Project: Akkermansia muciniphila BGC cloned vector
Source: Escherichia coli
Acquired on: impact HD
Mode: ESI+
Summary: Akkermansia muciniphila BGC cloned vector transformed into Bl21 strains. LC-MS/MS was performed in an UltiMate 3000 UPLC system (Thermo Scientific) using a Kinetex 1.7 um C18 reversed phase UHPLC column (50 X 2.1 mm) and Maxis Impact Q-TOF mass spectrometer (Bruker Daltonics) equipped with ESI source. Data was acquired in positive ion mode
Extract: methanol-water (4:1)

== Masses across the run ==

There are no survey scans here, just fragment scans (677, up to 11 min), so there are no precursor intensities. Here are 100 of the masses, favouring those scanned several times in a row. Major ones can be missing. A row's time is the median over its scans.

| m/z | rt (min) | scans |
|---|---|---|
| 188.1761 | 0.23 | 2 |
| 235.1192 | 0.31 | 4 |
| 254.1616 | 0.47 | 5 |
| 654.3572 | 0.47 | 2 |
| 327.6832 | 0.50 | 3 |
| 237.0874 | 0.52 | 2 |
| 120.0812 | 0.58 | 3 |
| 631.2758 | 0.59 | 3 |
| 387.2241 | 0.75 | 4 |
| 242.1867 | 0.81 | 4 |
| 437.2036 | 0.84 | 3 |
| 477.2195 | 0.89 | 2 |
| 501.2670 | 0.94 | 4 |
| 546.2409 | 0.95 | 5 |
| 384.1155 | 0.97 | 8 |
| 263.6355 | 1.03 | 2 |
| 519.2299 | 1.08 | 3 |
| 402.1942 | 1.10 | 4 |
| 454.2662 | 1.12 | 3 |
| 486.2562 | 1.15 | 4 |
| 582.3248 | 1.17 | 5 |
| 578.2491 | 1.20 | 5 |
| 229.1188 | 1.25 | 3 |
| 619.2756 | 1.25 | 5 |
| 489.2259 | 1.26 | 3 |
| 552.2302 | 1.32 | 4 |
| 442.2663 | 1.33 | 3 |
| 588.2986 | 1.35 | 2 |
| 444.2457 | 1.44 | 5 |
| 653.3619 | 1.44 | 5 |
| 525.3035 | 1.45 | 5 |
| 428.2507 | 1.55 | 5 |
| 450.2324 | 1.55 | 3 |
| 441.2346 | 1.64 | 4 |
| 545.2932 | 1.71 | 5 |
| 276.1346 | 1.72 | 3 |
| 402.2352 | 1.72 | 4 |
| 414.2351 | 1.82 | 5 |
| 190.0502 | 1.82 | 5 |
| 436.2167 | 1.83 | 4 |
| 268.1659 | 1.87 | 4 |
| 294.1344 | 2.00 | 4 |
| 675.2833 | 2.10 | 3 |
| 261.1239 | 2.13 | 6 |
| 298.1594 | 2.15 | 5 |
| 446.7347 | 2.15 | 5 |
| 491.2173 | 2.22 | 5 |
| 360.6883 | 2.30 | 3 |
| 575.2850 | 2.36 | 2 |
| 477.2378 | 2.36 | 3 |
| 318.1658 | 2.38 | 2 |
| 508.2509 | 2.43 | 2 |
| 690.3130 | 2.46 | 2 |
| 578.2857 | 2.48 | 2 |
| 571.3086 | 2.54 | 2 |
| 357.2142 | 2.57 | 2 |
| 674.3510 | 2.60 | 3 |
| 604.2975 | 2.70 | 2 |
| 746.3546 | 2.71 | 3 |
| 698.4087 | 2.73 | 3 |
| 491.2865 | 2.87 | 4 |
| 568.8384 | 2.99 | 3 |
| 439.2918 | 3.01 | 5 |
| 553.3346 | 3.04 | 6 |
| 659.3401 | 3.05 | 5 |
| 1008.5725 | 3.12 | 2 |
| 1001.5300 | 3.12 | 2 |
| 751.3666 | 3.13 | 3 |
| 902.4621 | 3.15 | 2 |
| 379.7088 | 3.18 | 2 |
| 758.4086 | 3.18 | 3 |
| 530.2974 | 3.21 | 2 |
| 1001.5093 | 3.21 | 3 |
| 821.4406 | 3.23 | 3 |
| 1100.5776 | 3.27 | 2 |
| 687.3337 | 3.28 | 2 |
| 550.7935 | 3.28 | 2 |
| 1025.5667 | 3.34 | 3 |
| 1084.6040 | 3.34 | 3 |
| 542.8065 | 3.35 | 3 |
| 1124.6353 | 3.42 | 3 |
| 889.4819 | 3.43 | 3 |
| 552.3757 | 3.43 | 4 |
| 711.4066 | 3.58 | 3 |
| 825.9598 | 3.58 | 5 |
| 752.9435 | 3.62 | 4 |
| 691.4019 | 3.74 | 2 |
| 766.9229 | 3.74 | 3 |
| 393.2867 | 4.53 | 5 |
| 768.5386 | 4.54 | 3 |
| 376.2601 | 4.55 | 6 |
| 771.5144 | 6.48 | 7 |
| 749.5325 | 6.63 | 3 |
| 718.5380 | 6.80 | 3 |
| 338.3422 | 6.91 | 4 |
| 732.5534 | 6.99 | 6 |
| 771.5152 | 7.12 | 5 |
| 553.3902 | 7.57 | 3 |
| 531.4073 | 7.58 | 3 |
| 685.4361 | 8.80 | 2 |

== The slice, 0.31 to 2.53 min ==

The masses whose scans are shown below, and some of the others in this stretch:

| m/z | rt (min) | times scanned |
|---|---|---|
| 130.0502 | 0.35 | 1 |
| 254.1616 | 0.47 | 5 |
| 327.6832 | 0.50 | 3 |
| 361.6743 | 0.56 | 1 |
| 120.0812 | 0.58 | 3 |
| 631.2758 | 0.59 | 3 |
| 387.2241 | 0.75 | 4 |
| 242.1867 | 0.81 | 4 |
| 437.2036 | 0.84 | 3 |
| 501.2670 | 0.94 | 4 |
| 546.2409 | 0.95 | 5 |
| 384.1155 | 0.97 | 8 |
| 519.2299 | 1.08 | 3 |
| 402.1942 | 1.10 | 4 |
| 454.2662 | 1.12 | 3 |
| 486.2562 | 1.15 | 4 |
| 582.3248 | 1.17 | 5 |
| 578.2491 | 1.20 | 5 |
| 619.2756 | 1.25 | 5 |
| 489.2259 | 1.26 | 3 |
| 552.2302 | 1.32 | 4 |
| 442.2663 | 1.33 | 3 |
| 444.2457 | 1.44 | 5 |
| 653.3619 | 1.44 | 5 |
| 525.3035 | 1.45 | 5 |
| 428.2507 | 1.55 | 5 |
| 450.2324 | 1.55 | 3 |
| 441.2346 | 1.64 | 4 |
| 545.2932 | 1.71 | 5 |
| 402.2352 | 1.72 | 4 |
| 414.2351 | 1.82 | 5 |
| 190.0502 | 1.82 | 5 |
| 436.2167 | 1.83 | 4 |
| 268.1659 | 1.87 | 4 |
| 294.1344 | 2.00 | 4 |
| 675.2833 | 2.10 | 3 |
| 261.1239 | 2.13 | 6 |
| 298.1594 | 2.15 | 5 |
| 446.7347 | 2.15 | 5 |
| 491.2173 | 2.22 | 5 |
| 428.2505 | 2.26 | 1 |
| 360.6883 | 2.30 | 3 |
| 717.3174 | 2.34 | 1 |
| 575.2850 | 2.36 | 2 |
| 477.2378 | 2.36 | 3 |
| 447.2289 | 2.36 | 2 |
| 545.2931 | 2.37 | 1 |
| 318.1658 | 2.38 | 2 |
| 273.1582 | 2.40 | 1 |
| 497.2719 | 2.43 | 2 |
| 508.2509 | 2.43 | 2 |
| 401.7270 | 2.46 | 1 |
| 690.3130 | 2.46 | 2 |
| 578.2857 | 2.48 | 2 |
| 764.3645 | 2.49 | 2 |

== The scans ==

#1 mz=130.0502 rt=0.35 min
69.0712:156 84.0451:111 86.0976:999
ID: Composition C5H8NO3+; not identified further. Some main peaks are unassigned, so the spectrum may be mixed.

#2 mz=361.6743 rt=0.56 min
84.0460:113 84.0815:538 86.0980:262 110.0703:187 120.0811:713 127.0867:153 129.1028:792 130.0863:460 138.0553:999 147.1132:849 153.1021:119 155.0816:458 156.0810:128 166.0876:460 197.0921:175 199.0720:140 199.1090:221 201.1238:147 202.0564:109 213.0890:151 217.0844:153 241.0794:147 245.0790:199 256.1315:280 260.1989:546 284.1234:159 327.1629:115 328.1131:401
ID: Small ions: 156.0810 C11H10N+, 147.1132 C6H15N2O2+, 129.1028 C6H13N2O+, 120.0811 C8H10N+, 84.0815 C5H10N+.

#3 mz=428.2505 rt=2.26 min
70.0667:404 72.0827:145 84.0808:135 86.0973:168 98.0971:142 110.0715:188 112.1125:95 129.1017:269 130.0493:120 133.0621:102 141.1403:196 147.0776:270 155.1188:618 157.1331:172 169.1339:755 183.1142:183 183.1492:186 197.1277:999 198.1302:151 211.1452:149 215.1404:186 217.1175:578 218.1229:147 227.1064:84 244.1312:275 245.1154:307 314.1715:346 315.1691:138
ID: Likely formula C19H33N5O6 ([M+H]+, ion C19H34N5O6+). This scan alone may not settle the call.
Peak formulas, by exact mass:
  84.0808 = C5H10N+
  86.0973 = C5H12N+
  98.0971 = C6H12N+
  110.0715 = C5H8N3+
  112.1125 = C7H14N+
  133.0621 = C4H9N2O3+
  147.0776 = C5H11N2O3+
  155.1188 = C8H15N2O+
  169.1339 = C9H17N2O+
  183.1142 = C9H15N2O2+
  183.1492 = C10H19N2O+
  197.1277 = C8H15N5O+•
  211.1452 = C11H19N2O2+
  215.1404 = C10H19N2O3+
  314.1715 = C14H24N3O5+
Chance of each structure for C19H33N5O6 [M+H]+:
  CCC(C)C(NC(=O)C(C)N)C(=O)N1CCCC1C(=O)NC(CCC(N)=O)C(=O)O (in silico) (0.07)
  CC(C)CC(NC(=O)C(C)N)C(=O)N1CCCC1C(=O)NC(CCC(N)=O)C(=O)O (in silico) (0.05)
  other (0.88)

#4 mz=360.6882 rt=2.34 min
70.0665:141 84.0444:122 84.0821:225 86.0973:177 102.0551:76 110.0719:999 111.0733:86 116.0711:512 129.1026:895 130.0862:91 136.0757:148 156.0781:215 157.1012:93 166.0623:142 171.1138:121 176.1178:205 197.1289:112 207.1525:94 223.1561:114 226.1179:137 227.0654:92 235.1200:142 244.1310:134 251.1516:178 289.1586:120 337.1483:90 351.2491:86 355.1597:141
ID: Small ions: 157.1012 C12H13+, 129.1026 C6H13N2O+, 116.0711 C5H10NO2+, 102.0551 C4H8NO2+, 86.0973 C5H12N+, 84.0444 C4H6NO+.

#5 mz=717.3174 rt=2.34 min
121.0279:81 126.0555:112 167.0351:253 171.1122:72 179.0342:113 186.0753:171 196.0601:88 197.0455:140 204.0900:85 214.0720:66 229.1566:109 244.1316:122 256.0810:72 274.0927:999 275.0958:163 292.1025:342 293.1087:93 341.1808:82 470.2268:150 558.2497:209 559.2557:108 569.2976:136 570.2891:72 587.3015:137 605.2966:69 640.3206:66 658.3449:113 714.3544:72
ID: Small ions: 126.0555 C6H8NO2+.

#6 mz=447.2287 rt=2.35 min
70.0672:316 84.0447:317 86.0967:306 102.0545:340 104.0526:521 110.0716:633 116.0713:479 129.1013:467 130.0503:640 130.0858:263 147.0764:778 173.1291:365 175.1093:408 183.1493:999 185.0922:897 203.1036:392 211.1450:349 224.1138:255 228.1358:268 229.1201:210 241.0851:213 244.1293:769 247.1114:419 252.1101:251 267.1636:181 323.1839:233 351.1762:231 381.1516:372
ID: Ion formula probably C19H35N4O6S+. This spectrum alone may not be enough to confirm it.
Peak formulas, by exact mass:
  84.0447 = C4H6NO+
  86.0967 = C5H12N+
  102.0545 = C4H8NO2+
  104.0526 = C4H10NS+
  110.0716 = C5H8N3+
  116.0713 = C5H10NO2+
  130.0503 = C5H8NO3+
  130.0858 = C6H12NO2+
  147.0764 = C5H11N2O3+
  173.1291 = C8H17N2O2+
  175.1093 = C7H15N2O3+
  183.1493 = C10H19N2O+
  185.0922 = C8H13N2O3+
  203.1036 = C8H15N2O4+
  211.1450 = C11H19N2O2+
  224.1138 = C8H18NO6+
  228.1358 = C10H18N3O3+
  229.1201 = C10H17N2O4+
  244.1293 = C10H18N3O4+
  247.1114 = C10H19N2O3S+
  323.1839 = C16H25N3O4+•
  351.1762 = C18H27N2O3S+

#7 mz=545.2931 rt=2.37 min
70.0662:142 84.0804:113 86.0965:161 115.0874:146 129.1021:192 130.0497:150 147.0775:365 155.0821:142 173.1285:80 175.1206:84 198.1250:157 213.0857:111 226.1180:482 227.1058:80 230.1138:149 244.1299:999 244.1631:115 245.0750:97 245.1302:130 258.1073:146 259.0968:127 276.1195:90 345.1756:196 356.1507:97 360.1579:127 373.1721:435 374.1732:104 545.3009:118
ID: Small ions: 155.0821 C7H11N2O2+, 130.0497 C5H8NO3+, 115.0874 C5H11N2O+, 86.0965 C5H12N+, 84.0804 C5H10N+.

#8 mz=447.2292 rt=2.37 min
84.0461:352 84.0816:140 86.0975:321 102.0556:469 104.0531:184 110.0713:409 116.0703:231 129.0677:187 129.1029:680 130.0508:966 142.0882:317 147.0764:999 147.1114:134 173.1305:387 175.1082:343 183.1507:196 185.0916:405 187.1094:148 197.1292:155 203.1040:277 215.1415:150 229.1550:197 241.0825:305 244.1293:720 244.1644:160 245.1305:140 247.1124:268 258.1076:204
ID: Small ions: 147.0764 C5H11N2O3+, 130.0508 C5H8NO3+, 129.1029 C6H13N2O+, 116.0703 C5H10NO2+, 110.0713 C5H8N3+, 102.0556 C4H8NO2+, 86.0975 C5H12N+, 84.0816 C5H10N+.

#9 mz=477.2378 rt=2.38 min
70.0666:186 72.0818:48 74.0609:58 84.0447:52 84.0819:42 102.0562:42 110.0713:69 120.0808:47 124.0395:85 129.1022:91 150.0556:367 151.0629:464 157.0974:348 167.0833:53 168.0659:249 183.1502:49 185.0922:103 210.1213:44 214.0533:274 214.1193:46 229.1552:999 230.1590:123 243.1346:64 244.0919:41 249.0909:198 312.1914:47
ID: Likely formula C20H36N4O7S ([M+H]+, ion C20H37N4O7S+). Likely class: Polypeptides.
Peak formulas, by exact mass:
  72.0818 = C4H10N+
  74.0609 = C3H8NO+
  84.0447 = C4H6NO+
  84.0819 = C5H10N+
  102.0562 = C4H8NO2+
  110.0713 = C5H8N3+
  120.0808 = C8H10N+
  124.0395 = C6H6NO2+
  129.1022 = C6H13N2O+
  150.0556 = C8H8NO2+
  151.0629 = C6H7N4O+
  157.0974 = C7H13N2O2+
  168.0659 = C8H10NO3+
  183.1502 = C10H19N2O+
  185.0922 = C8H13N2O3+
  214.1193 = C9H16N3O3+
  229.1552 = C11H21N2O3+
  243.1346 = C11H19N2O4+
  244.0919 = C13H14N3S+
  312.1914 = C15H26N3O4+
Chance of each structure for C20H36N4O7S [M+H]+:
  CCC(C)C(NC(=O)C1CCCN1C(=O)C(CCS(C)=O)NC(=O)C(N)C(C)O)C(=O)O (in silico) (0.08)
  CC(C)CC(NC(=O)C1CCCN1C(=O)C(CCS(C)=O)NC(=O)C(N)C(C)O)C(=O)O (in silico) (0.03)
  other (0.89)

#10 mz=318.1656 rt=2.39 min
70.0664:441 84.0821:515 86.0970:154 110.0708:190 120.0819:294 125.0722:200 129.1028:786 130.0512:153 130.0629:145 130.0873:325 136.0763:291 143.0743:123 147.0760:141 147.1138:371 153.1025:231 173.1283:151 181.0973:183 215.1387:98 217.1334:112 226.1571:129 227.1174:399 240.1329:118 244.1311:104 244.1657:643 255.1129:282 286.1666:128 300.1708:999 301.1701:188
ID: Likely formula C13H23N3O6 ([M+H]+, ion C13H24N3O6+). This scan alone may not settle the call.
Peak formulas, by exact mass:
  86.0970 = C5H12N+
  110.0708 = C5H8N3+
  120.0819 = C8H10N+
  125.0722 = C6H9N2O+
  129.1028 = C6H13N2O+
  130.0512 = C5H8NO3+
  130.0873 = C6H12NO2+
  136.0763 = C8H10NO+
  143.0743 = C10H9N+•
  147.0760 = C5H11N2O3+
  147.1138 = C6H15N2O2+
  153.1025 = C8H13N2O+
  173.1283 = C8H17N2O2+
  181.0973 = C9H13N2O2+
  215.1387 = C10H19N2O3+
  244.1657 = C11H22N3O3+ (C2H2O3 lost)

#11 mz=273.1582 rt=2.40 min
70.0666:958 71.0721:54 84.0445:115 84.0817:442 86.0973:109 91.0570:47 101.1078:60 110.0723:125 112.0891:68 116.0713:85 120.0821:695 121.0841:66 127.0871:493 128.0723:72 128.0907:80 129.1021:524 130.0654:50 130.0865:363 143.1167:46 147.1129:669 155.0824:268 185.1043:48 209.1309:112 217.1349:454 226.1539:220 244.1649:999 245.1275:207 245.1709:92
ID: Neutral losses: C2H4 to 245.1275. Small ions: 155.0824 C7H11N2O2+, 147.1129 C6H15N2O2+, 127.0871 C6H11N2O+, 116.0713 C5H10NO2+, 101.1078 C5H13N2+, 86.0973 C5H12N+, 84.0817 C5H10N+, 84.0445 C4H6NO+.

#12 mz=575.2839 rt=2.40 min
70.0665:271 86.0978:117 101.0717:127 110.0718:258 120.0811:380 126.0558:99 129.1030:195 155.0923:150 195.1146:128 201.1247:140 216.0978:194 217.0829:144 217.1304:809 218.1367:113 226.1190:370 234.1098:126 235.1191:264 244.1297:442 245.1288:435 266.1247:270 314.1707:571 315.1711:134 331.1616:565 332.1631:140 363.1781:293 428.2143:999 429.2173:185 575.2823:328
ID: Likely NC(=O)CCC(NC(=O)C1CCCN1C(=O)C1CCCN1C(=O)C(N)Cc1ccccc1)C(=O)NC(CO)C(=O)O or a close isomer (C27H38N6O8, [M+H]+).
Peak formulas, by exact mass:
  101.0717 = C4H9N2O+
  110.0718 = C5H8N3+
  120.0811 = C8H10N+
  126.0558 = C6H8NO2+
  129.1030 = C6H13N2O+
  201.1247 = C9H17N2O3+
  216.0978 = C8H14N3O4+
  217.0829 = C8H13N2O5+
  217.1304 = C8H17N4O3+
  226.1190 = C10H16N3O3+
  234.1098 = C8H16N3O5+
  244.1297 = C10H18N3O4+
  245.1288 = C14H17N2O2+
  315.1711 = C18H23N2O3+
  331.1616 = C13H23N4O6+
  428.2143 = C18H30N5O7+
  575.2823 = C27H39N6O8+ (precursor)

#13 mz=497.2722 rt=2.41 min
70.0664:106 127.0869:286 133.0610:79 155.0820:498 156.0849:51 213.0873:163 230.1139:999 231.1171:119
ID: [M+H]+ of C22H36N6O7; a weak lead is CCC(C)C(NC(=O)C1CCCN1C(=O)CN)C(=O)N1CCCC1C(=O)NC(CC(N)=O)C(=O)O or something close to it. Likely class: Polypeptides.
Peak formulas, by exact mass:
  127.0869 = C6H11N2O+
  133.0610 = C4H9N2O3+
  155.0820 = C7H11N2O2+
  213.0873 = C9H13N2O4+
  230.1139 = C9H16N3O4+

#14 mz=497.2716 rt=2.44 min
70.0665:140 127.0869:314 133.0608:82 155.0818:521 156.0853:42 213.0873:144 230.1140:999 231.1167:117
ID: [M+H]+ of C22H36N6O7; a weak lead is CCC(C)C(NC(=O)C1CCCN1C(=O)CN)C(=O)N1CCCC1C(=O)NC(CC(N)=O)C(=O)O or something close to it.
Peak formulas, by exact mass:
  127.0869 = C6H11N2O+
  133.0608 = C4H9N2O3+
  155.0818 = C7H11N2O2+
  213.0873 = C9H13N2O4+
  230.1140 = C9H16N3O4+

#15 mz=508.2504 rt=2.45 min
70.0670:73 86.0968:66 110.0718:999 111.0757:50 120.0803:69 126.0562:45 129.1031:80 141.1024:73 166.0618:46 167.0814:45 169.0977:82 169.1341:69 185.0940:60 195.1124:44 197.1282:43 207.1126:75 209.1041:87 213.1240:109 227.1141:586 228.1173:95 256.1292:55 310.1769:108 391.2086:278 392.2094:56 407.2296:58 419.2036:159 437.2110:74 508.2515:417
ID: Likely formula C22H33N7O7 ([M+H]+, ion C22H34N7O7+).
Peak formulas, by exact mass:
  86.0968 = C5H12N+
  110.0718 = C5H8N3+
  120.0803 = C8H10N+
  126.0562 = C6H8NO2+
  129.1031 = C6H13N2O+
  141.1024 = C7H13N2O+
  166.0618 = C7H8N3O2+
  167.0814 = C8H11N2O2+
  169.0977 = C8H13N2O2+
  169.1341 = C9H17N2O+
  209.1041 = C9H13N4O2+
  213.1240 = C10H17N2O3+
  256.1292 = C11H18N3O4+
  310.1769 = C15H24N3O4+
  391.2086 = C18H27N6O4+
  407.2296 = C20H31N4O5+
  419.2036 = C19H27N6O5+ (C3H7NO2 lost)
  508.2515 = C22H34N7O7+ (precursor)
Chance of each structure for C22H33N7O7 [M+H]+:
  CCC(C)C(NC(=O)CNC(=O)C1CCC(=O)N1)C(=O)NC(Cc1cnc[nH]1)C(=O)NC(C)C(=O)O (in silico) (0.21)
  other (0.79)

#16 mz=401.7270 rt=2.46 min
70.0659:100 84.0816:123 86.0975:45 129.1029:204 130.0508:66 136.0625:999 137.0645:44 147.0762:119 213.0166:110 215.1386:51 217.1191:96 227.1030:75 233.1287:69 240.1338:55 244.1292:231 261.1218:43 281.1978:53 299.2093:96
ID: Small ions: 147.0762 C5H11N2O3+, 130.0508 C5H8NO3+, 129.1029 C6H13N2O+, 84.0816 C5H10N+, 70.0659 C4H8N+.

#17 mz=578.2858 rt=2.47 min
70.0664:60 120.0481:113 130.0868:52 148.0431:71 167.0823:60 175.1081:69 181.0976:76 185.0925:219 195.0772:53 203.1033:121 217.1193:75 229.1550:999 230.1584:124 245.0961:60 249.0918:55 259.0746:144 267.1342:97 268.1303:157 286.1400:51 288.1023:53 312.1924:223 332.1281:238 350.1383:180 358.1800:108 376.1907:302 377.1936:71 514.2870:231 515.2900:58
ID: Likely formula C24H43N5O9S ([M+H]+, ion C24H44N5O9S+).
Peak formulas, by exact mass:
  120.0481 = C4H10NOS+
  130.0868 = C6H12NO2+
  148.0431 = C5H10NO2S+
  167.0823 = C8H11N2O2+
  175.1081 = C7H15N2O3+
  181.0976 = C9H13N2O2+
  185.0925 = C8H13N2O3+
  195.0772 = C9H11N2O3+
  203.1033 = C8H15N2O4+
  217.1193 = C9H17N2O4+
  229.1550 = C11H21N2O3+
  267.1342 = C13H19N2O4+
  268.1303 = C12H18N3O4+
  286.1400 = C12H20N3O5+
  312.1924 = C15H26N3O4+
  332.1281 = C13H22N3O5S+
  350.1383 = C13H24N3O6S+
  358.1800 = C16H28N3O4S+
  376.1907 = C16H30N3O5S+
  514.2870 = C23H40N5O8+ (CH4OS lost)

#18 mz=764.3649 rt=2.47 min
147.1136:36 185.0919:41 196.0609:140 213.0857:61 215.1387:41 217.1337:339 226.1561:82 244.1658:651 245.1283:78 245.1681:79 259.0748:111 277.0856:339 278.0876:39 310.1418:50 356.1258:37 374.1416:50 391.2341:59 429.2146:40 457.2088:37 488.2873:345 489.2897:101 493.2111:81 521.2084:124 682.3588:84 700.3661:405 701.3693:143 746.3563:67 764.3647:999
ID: Likely formula C35H53N7O10S ([M+H]+, ion C35H54N7O10S+). Likely class: Polypeptides.
Peak formulas, by exact mass:
  147.1136 = C6H15N2O2+
  185.0919 = C8H13N2O3+
  217.1337 = C13H17N2O+
  226.1561 = C11H20N3O2+
  244.1658 = C11H22N3O3+
  521.2084 = C24H33N4O7S+
  700.3661 = C34H50N7O9+ (CH4OS lost)
  746.3563 = C35H52N7O9S+ (H2O lost)
  764.3647 = C35H54N7O10S+ (precursor)
Chance of each structure for C35H53N7O10S [M+H]+:
  CS(=O)CCC(NC(=O)C(N)CCC(=O)O)C(=O)N1CCCC1C(=O)NC(Cc1ccccc1)C(=O)N1CCCC1C(=O)NC(CCCCN)C(=O)O (in silico) (0.23)
  other (0.77)

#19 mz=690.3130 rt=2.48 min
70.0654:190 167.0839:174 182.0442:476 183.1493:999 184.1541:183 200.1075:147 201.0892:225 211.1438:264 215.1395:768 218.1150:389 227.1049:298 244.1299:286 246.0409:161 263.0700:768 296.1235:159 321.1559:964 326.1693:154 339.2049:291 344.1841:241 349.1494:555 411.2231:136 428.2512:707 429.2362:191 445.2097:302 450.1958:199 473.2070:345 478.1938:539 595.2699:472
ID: Likely formula C28H47N7O11S ([M+H]+, ion C28H48N7O11S+). This scan alone may not settle the call.
Peak formulas, by exact mass:
  70.0654 = C4H8N+
  182.0442 = C6H6N4O3+•
  183.1493 = C10H19N2O+
  200.1075 = C13H14NO+
  201.0892 = C9H9N6+
  215.1395 = C10H19N2O3+
  227.1049 = C11H11N6+
  244.1299 = C10H18N3O4+
  296.1235 = C17H18N3S+
  339.2049 = C16H27N4O4+
  595.2699 = C27H41N5O8S+•

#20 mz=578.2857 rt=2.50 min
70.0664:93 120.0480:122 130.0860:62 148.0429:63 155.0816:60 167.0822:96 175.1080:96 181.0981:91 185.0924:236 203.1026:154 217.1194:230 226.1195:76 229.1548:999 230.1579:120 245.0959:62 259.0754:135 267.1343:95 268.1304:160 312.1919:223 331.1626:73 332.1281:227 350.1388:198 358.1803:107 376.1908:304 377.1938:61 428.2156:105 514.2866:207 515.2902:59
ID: Likely formula C24H43N5O9S ([M+H]+, ion C24H44N5O9S+).
Peak formulas, by exact mass:
  120.0480 = C4H10NOS+
  130.0860 = C6H12NO2+
  148.0429 = C5H10NO2S+
  155.0816 = C7H11N2O2+
  167.0822 = C8H11N2O2+
  175.1080 = C7H15N2O3+
  181.0981 = C9H13N2O2+
  185.0924 = C8H13N2O3+
  203.1026 = C8H15N2O4+
  217.1194 = C9H17N2O4+
  226.1195 = C10H16N3O3+
  229.1548 = C11H21N2O3+
  267.1343 = C13H19N2O4+
  268.1304 = C12H18N3O4+
  331.1626 = C13H23N4O6+
  332.1281 = C13H22N3O5S+
  350.1388 = C13H24N3O6S+
  358.1803 = C16H28N3O4S+
  376.1908 = C16H30N3O5S+
  428.2156 = C18H30N5O7+
  514.2866 = C23H40N5O8+ (CH4OS lost)

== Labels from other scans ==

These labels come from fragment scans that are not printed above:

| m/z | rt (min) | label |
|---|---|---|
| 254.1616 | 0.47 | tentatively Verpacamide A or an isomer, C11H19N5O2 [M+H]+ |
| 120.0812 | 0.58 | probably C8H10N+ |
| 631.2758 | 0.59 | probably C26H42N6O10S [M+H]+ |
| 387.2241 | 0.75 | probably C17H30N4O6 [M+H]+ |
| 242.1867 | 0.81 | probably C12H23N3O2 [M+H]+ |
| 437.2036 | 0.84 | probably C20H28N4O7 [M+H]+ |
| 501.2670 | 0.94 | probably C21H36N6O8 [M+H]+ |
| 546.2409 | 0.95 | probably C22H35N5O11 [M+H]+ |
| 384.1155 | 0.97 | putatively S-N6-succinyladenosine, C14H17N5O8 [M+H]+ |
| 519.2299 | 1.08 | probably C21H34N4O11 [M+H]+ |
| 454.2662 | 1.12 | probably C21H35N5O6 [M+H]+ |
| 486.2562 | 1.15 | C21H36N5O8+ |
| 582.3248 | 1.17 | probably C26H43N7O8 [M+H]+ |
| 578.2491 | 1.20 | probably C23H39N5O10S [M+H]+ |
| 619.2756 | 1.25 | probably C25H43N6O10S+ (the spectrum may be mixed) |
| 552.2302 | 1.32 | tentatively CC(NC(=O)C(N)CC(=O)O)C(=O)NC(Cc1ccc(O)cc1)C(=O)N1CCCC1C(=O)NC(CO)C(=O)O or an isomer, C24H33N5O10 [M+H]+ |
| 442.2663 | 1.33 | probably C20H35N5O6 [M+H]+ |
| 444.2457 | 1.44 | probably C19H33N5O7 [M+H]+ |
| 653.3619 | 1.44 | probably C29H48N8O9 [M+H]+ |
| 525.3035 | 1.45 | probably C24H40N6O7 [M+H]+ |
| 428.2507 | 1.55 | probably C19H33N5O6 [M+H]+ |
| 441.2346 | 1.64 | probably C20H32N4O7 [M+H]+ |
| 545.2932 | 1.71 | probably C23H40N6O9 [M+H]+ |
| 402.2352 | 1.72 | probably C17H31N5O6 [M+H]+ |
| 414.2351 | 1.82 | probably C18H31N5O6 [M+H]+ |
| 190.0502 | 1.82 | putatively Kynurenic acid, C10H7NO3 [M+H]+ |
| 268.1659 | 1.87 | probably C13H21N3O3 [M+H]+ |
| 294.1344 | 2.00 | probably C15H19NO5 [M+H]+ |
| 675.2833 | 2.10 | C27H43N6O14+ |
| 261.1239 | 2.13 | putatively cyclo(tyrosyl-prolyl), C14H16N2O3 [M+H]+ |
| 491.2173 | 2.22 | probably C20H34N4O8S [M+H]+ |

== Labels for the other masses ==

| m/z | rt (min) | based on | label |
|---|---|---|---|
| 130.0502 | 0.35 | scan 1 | probably C5H8NO3+ (the spectrum may be mixed) |
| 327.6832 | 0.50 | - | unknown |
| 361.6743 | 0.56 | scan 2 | unknown |
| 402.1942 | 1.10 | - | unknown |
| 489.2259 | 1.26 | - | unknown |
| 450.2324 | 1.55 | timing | probably [M+Na]+ of the molecule that gives 428.2507 (C19H33N5O6) |
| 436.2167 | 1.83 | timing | probably [M+Na]+ of the molecule that gives 414.2351 (C18H31N5O6) |
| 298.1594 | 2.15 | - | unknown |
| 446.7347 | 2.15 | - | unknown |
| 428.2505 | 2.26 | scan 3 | probably C19H33N5O6 [M+H]+ |
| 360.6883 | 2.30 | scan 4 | unknown |
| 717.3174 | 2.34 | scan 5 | unknown |
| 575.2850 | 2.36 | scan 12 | likely NC(=O)CCC(NC(=O)C1CCCN1C(=O)C1CCCN1C(=O)C(N)Cc1ccccc1)C(=O)NC(CO)C(=O)O or an isomer, C27H38N6O8 [M+H]+ |
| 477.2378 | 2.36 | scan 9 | probably C20H36N4O7S [M+H]+ |
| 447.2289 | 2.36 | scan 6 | tentatively C19H35N4O6S+ |
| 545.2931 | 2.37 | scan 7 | unknown |
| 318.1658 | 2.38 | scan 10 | probably C13H23N3O6 [M+H]+ |
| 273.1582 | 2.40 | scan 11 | unknown |
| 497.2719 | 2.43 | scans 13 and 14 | tentatively CCC(C)C(NC(=O)C1CCCN1C(=O)CN)C(=O)N1CCCC1C(=O)NC(CC(N)=O)C(=O)O or an isomer, C22H36N6O7 [M+H]+ |
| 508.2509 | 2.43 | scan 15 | probably C22H33N7O7 [M+H]+ |
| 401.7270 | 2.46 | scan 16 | unknown |
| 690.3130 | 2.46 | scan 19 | probably C28H47N7O11S [M+H]+ |
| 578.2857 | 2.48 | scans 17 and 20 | probably C24H43N5O9S [M+H]+ |
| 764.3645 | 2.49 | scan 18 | probably C35H53N7O10S [M+H]+ |

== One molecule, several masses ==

- At 1.55 min, 2 masses probably come from one molecule, C19H33N5O6: 428.2507 [M+H]+ and 450.2324 [M+Na]+.
- At 1.82 min, 2 masses probably come from one molecule, C18H31N5O6: 414.2351 [M+H]+ and 436.2167 [M+Na]+.